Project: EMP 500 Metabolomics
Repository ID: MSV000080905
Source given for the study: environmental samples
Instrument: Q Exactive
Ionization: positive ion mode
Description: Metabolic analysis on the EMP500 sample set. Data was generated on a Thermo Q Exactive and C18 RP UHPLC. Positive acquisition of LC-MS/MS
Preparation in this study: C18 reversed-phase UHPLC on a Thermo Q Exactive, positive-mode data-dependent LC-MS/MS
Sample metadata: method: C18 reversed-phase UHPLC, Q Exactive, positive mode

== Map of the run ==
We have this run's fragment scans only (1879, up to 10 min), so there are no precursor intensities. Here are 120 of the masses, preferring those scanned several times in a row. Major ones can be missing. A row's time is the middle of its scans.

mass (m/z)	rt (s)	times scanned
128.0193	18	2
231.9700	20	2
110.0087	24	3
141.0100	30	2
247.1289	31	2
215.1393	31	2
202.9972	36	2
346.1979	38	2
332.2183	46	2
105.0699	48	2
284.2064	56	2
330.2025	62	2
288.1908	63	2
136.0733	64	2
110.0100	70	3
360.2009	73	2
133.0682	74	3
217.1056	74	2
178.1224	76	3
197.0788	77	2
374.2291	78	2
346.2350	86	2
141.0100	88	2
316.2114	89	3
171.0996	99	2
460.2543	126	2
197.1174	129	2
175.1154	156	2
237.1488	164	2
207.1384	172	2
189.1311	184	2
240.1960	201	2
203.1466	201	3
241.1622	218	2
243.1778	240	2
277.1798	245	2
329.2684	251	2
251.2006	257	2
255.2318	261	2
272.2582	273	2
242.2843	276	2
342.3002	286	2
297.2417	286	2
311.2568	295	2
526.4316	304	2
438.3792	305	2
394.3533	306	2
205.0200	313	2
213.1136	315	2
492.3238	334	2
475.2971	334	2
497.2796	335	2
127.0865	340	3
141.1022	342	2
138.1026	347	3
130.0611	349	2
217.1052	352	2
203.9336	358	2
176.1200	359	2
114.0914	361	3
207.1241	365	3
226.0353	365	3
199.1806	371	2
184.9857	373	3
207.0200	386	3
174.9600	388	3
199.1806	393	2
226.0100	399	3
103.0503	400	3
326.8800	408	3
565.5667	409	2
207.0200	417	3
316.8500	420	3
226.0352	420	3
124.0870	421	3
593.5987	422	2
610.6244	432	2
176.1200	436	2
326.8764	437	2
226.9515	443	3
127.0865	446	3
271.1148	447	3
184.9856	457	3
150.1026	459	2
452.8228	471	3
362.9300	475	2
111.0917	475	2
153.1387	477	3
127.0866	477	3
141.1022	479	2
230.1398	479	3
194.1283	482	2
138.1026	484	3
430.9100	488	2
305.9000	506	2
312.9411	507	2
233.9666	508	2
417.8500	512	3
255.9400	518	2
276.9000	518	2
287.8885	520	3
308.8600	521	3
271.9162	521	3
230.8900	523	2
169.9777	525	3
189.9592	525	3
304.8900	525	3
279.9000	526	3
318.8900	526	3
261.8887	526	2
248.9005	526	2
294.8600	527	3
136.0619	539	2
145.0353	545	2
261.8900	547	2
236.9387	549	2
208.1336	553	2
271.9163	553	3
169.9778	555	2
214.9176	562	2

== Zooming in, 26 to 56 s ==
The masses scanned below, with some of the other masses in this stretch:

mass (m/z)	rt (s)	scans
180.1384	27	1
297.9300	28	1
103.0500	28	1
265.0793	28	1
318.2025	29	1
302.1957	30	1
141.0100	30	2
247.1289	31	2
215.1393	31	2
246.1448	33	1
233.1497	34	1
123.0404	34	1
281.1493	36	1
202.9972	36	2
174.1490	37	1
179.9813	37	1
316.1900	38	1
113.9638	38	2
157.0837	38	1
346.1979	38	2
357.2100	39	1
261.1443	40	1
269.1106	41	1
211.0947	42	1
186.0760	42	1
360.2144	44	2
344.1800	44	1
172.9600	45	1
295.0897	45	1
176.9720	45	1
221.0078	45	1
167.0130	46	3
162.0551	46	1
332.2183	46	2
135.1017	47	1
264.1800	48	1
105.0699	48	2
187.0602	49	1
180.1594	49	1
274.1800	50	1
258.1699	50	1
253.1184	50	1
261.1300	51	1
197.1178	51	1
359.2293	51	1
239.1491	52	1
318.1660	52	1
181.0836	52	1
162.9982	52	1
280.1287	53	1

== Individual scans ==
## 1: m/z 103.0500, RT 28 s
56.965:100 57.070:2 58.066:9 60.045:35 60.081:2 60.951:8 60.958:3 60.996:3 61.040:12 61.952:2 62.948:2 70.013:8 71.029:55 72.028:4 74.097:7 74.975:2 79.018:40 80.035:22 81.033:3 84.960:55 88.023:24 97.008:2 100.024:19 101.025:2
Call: Tentative composition C3H7N2O2+. This spectrum alone may not be enough to confirm it. Some main peaks are unassigned, so the spectrum may be mixed.

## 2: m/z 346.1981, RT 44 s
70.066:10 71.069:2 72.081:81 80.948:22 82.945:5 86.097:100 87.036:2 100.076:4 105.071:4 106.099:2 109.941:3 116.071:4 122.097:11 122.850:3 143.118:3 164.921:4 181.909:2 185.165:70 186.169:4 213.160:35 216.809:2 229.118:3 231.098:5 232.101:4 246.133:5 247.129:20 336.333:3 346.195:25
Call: [M+H]+ of C15H27N3O6; a weak lead is Leu-Asp-Val, CC(C)CC(N)C(=O)NC(CC(=O)O)C(=O)NC(C(=O)O)C(C)C or something close to it. Class: Polypeptides.
Peak assignments:
  70.066 C4H8N+
  72.081 C4H10N+
  86.097 C5H12N+
  105.071 C8H9+
  122.097 C8H12N+
  185.165 C10H21N2O+
  213.160 C11H21N2O2+
  231.098 C9H15N2O5+
  246.133 C11H20NO5+
  247.129 C10H19N2O5+
  346.195 C15H28N3O6+ precursor

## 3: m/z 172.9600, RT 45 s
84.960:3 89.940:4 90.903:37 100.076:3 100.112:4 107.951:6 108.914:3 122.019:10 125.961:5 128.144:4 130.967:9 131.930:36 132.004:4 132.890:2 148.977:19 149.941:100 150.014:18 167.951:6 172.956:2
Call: Likely inorganic or metal-containing ion.

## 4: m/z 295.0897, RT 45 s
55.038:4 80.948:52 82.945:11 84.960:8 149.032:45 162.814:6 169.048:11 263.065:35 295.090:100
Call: Tentative composition C11H16N2NaO6+.
Peak assignments:
  149.032 C5H6N2NaO2+
  169.048 C6H10NaO4+
  263.065 C10H12N2NaO5+
  295.090 C11H16N2NaO6+ precursor

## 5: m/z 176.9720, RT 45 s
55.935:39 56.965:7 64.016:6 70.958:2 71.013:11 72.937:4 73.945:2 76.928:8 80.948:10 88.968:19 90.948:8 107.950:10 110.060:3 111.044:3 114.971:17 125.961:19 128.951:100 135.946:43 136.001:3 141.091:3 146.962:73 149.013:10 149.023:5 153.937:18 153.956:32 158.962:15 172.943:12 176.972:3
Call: Likely inorganic or metal-containing ion.

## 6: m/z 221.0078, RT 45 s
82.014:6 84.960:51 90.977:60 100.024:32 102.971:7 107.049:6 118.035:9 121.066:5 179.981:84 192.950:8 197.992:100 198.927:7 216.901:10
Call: No confident match or formula.

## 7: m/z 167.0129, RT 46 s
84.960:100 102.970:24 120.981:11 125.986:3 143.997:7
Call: Likely inorganic or metal-containing ion.

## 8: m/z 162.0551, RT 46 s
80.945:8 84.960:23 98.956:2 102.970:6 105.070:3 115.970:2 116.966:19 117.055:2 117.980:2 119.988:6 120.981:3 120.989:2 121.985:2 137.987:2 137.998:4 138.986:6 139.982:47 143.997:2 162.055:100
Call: Reads as magnesium adduct ion (MgC3H12N3OS+).

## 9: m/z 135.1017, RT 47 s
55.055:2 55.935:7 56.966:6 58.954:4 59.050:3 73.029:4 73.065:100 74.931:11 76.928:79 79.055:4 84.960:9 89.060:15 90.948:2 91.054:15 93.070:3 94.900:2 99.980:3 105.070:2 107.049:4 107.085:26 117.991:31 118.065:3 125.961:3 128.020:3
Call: Tentatively 2-(2-Ethoxyethoxy)ethanol, CCOCCOCCO (C6H14O3, [M+H]+). Some main peaks are unassigned, so the spectrum may be mixed.

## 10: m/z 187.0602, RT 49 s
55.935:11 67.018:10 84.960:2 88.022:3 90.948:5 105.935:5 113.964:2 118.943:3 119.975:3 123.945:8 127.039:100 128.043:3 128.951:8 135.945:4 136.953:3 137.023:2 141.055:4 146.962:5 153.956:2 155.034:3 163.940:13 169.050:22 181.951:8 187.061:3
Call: Likely formula C8H10O5 ([M+H]+, ion C8H11O5+).
Peak assignments:
  67.018 C4H3O+
  127.039 C6H7O3+
  141.055 C7H9O3+
  169.050 C8H9O4+
  187.061 C8H11O5+ precursor

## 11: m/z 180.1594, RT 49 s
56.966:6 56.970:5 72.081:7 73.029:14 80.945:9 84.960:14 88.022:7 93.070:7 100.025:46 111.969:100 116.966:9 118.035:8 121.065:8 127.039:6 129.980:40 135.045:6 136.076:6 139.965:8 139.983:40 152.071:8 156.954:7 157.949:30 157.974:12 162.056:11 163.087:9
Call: Likely inorganic or metal-containing ion. This scan alone may not settle the call.

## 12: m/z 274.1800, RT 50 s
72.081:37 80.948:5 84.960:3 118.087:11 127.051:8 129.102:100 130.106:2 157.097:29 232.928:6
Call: Fragments with one fitting formula: 118.087 C5H12NO2+, 72.081 C4H10N+.

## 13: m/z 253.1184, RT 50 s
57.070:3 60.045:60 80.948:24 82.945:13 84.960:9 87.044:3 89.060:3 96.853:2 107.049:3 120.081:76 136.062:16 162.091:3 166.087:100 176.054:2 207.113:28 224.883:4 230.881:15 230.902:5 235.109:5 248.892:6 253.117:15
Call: [M+H]+ of C12H16N2O4; probably Ser-phe, NC(CO)C(=O)NC(Cc1ccccc1)C(=O)O or a near isomer. Class: Carboxylic acids and derivatives.
Peak assignments:
  60.045 C2H6NO+
  120.081 C8H10N+
  166.087 C9H12NO2+
  207.113 C11H15N2O2+
  235.109 C12H15N2O3+
  253.117 C12H17N2O4+ precursor

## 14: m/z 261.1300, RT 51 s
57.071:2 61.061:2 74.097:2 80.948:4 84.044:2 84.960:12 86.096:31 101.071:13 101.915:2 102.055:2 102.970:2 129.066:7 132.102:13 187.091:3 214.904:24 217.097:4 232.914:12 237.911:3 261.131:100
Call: Fragments with one fitting formula: 84.044 C4H6NO+, 57.071 C4H9+.

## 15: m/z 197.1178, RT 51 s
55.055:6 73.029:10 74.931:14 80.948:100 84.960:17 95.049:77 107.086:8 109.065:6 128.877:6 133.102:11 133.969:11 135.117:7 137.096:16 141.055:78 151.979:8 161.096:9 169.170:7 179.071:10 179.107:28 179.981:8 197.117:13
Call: Composition C11H17O3+; not identified further.
Peak assignments:
  55.055 C4H7+
  73.029 C3H5O2+
  95.049 C6H7O+
  107.086 C8H11+
  109.065 C7H9O+
  133.102 C10H13+
  135.117 C10H15+
  137.096 C9H13O+
  141.055 C7H9O3+
  161.096 C11H13O+
  179.107 C11H15O2+
  197.117 C11H17O3+ precursor

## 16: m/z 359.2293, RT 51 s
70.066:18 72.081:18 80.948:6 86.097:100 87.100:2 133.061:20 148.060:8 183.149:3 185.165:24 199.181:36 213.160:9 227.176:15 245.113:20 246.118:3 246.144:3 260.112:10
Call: [M+H]+ of C16H30N4O5; a weak lead is Ile-Leu-Asn, CCC(C)C(N)C(=O)NC(CC(C)C)C(=O)NC(CC(N)=O)C(=O)O or something close to it. Class: Polypeptides.
Peak assignments:
  70.066 C4H8N+
  72.081 C4H10N+
  86.097 C5H12N+
  133.061 C4H9N2O3+
  148.060 C5H10NO4+
  185.165 C10H21N2O+
  199.181 C11H23N2O+
  213.160 C11H21N2O2+
  227.176 C12H23N2O2+
  245.113 C10H17N2O5+
  260.112 C9H16N4O5+•
Chance of each structure for C16H30N4O5 [M+H]+:
  Ile-Leu-Asn, CCC(C)C(N)C(=O)NC(CC(C)C)C(=O)NC(CC(N)=O)C(=O)O 0.11
  Leu-Leu-Asn, CC(C)CC(N)C(=O)NC(CC(C)C)C(=O)NC(CC(N)=O)C(=O)O 0.06
  Leu-Ile-Asn, CCC(C)C(NC(=O)C(N)CC(C)C)C(=O)NC(CC(N)=O)C(=O)O 0.05
  Ile-Ile-Asn, CCC(C)C(N)C(=O)NC(C(=O)NC(CC(N)=O)C(=O)O)C(C)CC 0.05
  other 0.73

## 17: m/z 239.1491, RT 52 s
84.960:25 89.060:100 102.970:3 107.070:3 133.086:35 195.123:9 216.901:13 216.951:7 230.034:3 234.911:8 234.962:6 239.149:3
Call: [M+H]+ of C10H22O6; probably pentaethylene glycol, OCCOCCOCCOCCOCCO or a near isomer. Class: Organooxygen compounds.
Peak assignments:
  89.060 C4H9O2+
  133.086 C6H13O3+
  195.123 C8H19O5+
  239.149 C10H23O6+ precursor
Chance of each structure for C10H22O6 [M+H]+:
  pentaethylene glycol, OCCOCCOCCOCCOCCO 0.44
  other 0.56

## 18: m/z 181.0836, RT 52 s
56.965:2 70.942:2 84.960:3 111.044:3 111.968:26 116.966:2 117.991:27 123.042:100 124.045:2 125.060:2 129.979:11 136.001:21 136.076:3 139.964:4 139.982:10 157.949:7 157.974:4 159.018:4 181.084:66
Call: Tentative composition C8H14NaO3+.
Peak assignments:
  123.042 C5H8NaO2+
  181.084 C8H14NaO3+ precursor
Chance of each structure for C8H14O3 [M+Na]+:
  1-hydroxypropyl 2-methylbut-2-enoate, CC=C(C)C(=O)OC(O)CC 0.30
  1-hydroxypropyl 3-methylbut-2-enoate, CCC(O)OC(=O)C=C(C)C 0.08
  4-hydroxy-4-methylheptane-2,6-dione, CC(=O)CC(C)(O)CC(C)=O 0.04
  other 0.58

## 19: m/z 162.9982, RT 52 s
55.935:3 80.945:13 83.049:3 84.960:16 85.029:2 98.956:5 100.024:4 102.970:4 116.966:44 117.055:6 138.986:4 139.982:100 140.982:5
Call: Likely inorganic or metal-containing ion. This scan alone may not settle the call.

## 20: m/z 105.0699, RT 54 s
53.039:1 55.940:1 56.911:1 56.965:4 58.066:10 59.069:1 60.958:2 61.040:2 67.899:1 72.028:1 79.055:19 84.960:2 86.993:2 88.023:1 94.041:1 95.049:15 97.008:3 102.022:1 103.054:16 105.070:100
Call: Composition C8H9+; not identified further. Possibly formed in the source.

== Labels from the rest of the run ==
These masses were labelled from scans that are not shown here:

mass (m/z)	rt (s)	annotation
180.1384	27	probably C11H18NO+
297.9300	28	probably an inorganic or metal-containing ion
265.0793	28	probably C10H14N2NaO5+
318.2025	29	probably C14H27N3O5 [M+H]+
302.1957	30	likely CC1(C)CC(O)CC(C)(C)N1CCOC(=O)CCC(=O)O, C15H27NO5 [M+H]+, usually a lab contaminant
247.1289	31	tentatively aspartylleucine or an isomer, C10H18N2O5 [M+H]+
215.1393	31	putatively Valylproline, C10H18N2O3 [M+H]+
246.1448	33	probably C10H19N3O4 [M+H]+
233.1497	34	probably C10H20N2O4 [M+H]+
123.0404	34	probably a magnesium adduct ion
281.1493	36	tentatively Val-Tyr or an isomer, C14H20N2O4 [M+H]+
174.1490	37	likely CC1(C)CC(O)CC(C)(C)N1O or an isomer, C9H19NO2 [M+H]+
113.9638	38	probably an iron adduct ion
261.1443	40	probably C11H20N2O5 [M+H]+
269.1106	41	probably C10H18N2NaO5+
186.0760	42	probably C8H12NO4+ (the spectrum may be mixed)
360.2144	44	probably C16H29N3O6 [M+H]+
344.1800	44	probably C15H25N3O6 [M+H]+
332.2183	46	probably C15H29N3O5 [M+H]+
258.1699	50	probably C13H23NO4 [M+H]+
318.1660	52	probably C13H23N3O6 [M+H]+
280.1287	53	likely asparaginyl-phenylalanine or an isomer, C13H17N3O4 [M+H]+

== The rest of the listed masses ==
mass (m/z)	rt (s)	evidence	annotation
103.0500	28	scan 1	tentatively C3H7N2O2+ (the spectrum may be mixed)
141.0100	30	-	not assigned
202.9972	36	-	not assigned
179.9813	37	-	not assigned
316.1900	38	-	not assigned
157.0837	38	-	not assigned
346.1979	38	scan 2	tentatively Leu-Asp-Val or an isomer, C15H27N3O6 [M+H]+
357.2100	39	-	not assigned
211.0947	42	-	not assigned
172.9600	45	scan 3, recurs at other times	probably an inorganic or metal-containing ion (perhaps background, or a peak's tail)
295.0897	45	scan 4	tentatively C11H16N2NaO6+
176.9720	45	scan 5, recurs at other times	probably an inorganic or metal-containing ion (perhaps background, or a peak's tail)
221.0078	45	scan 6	not assigned
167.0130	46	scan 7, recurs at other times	probably an inorganic or metal-containing ion (perhaps background, or a peak's tail)
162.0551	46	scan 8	probably a magnesium adduct ion
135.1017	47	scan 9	tentatively 2-(2-Ethoxyethoxy)ethanol, C6H14O3 [M+H]+ (the spectrum may be mixed), usually a lab contaminant
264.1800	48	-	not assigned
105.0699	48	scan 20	probably C8H9+
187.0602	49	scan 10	probably C8H10O5 [M+H]+
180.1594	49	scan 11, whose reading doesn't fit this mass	not assigned
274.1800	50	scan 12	not assigned
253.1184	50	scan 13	likely Ser-phe or an isomer, C12H16N2O4 [M+H]+
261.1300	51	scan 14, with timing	probably [M+Na]+ of the molecule that gives 239.1491 (likely pentaethylene glycol or an isomer), usually a lab contaminant
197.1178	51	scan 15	C11H17O3+
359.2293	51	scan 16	tentatively Ile-Leu-Asn or an isomer, C16H30N4O5 [M+H]+
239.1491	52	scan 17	likely pentaethylene glycol or an isomer, C10H22O6 [M+H]+, usually a lab contaminant
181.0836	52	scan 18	tentatively C8H14NaO3+
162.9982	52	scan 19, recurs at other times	probably an inorganic or metal-containing ion (perhaps background, or a peak's tail)

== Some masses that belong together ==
- At 52 s, 2 masses probably come from one molecule, likely pentaethylene glycol or an isomer (C10H22O6), usually a lab contaminant: 239.1491 [M+H]+ and 261.1300 [M+Na]+.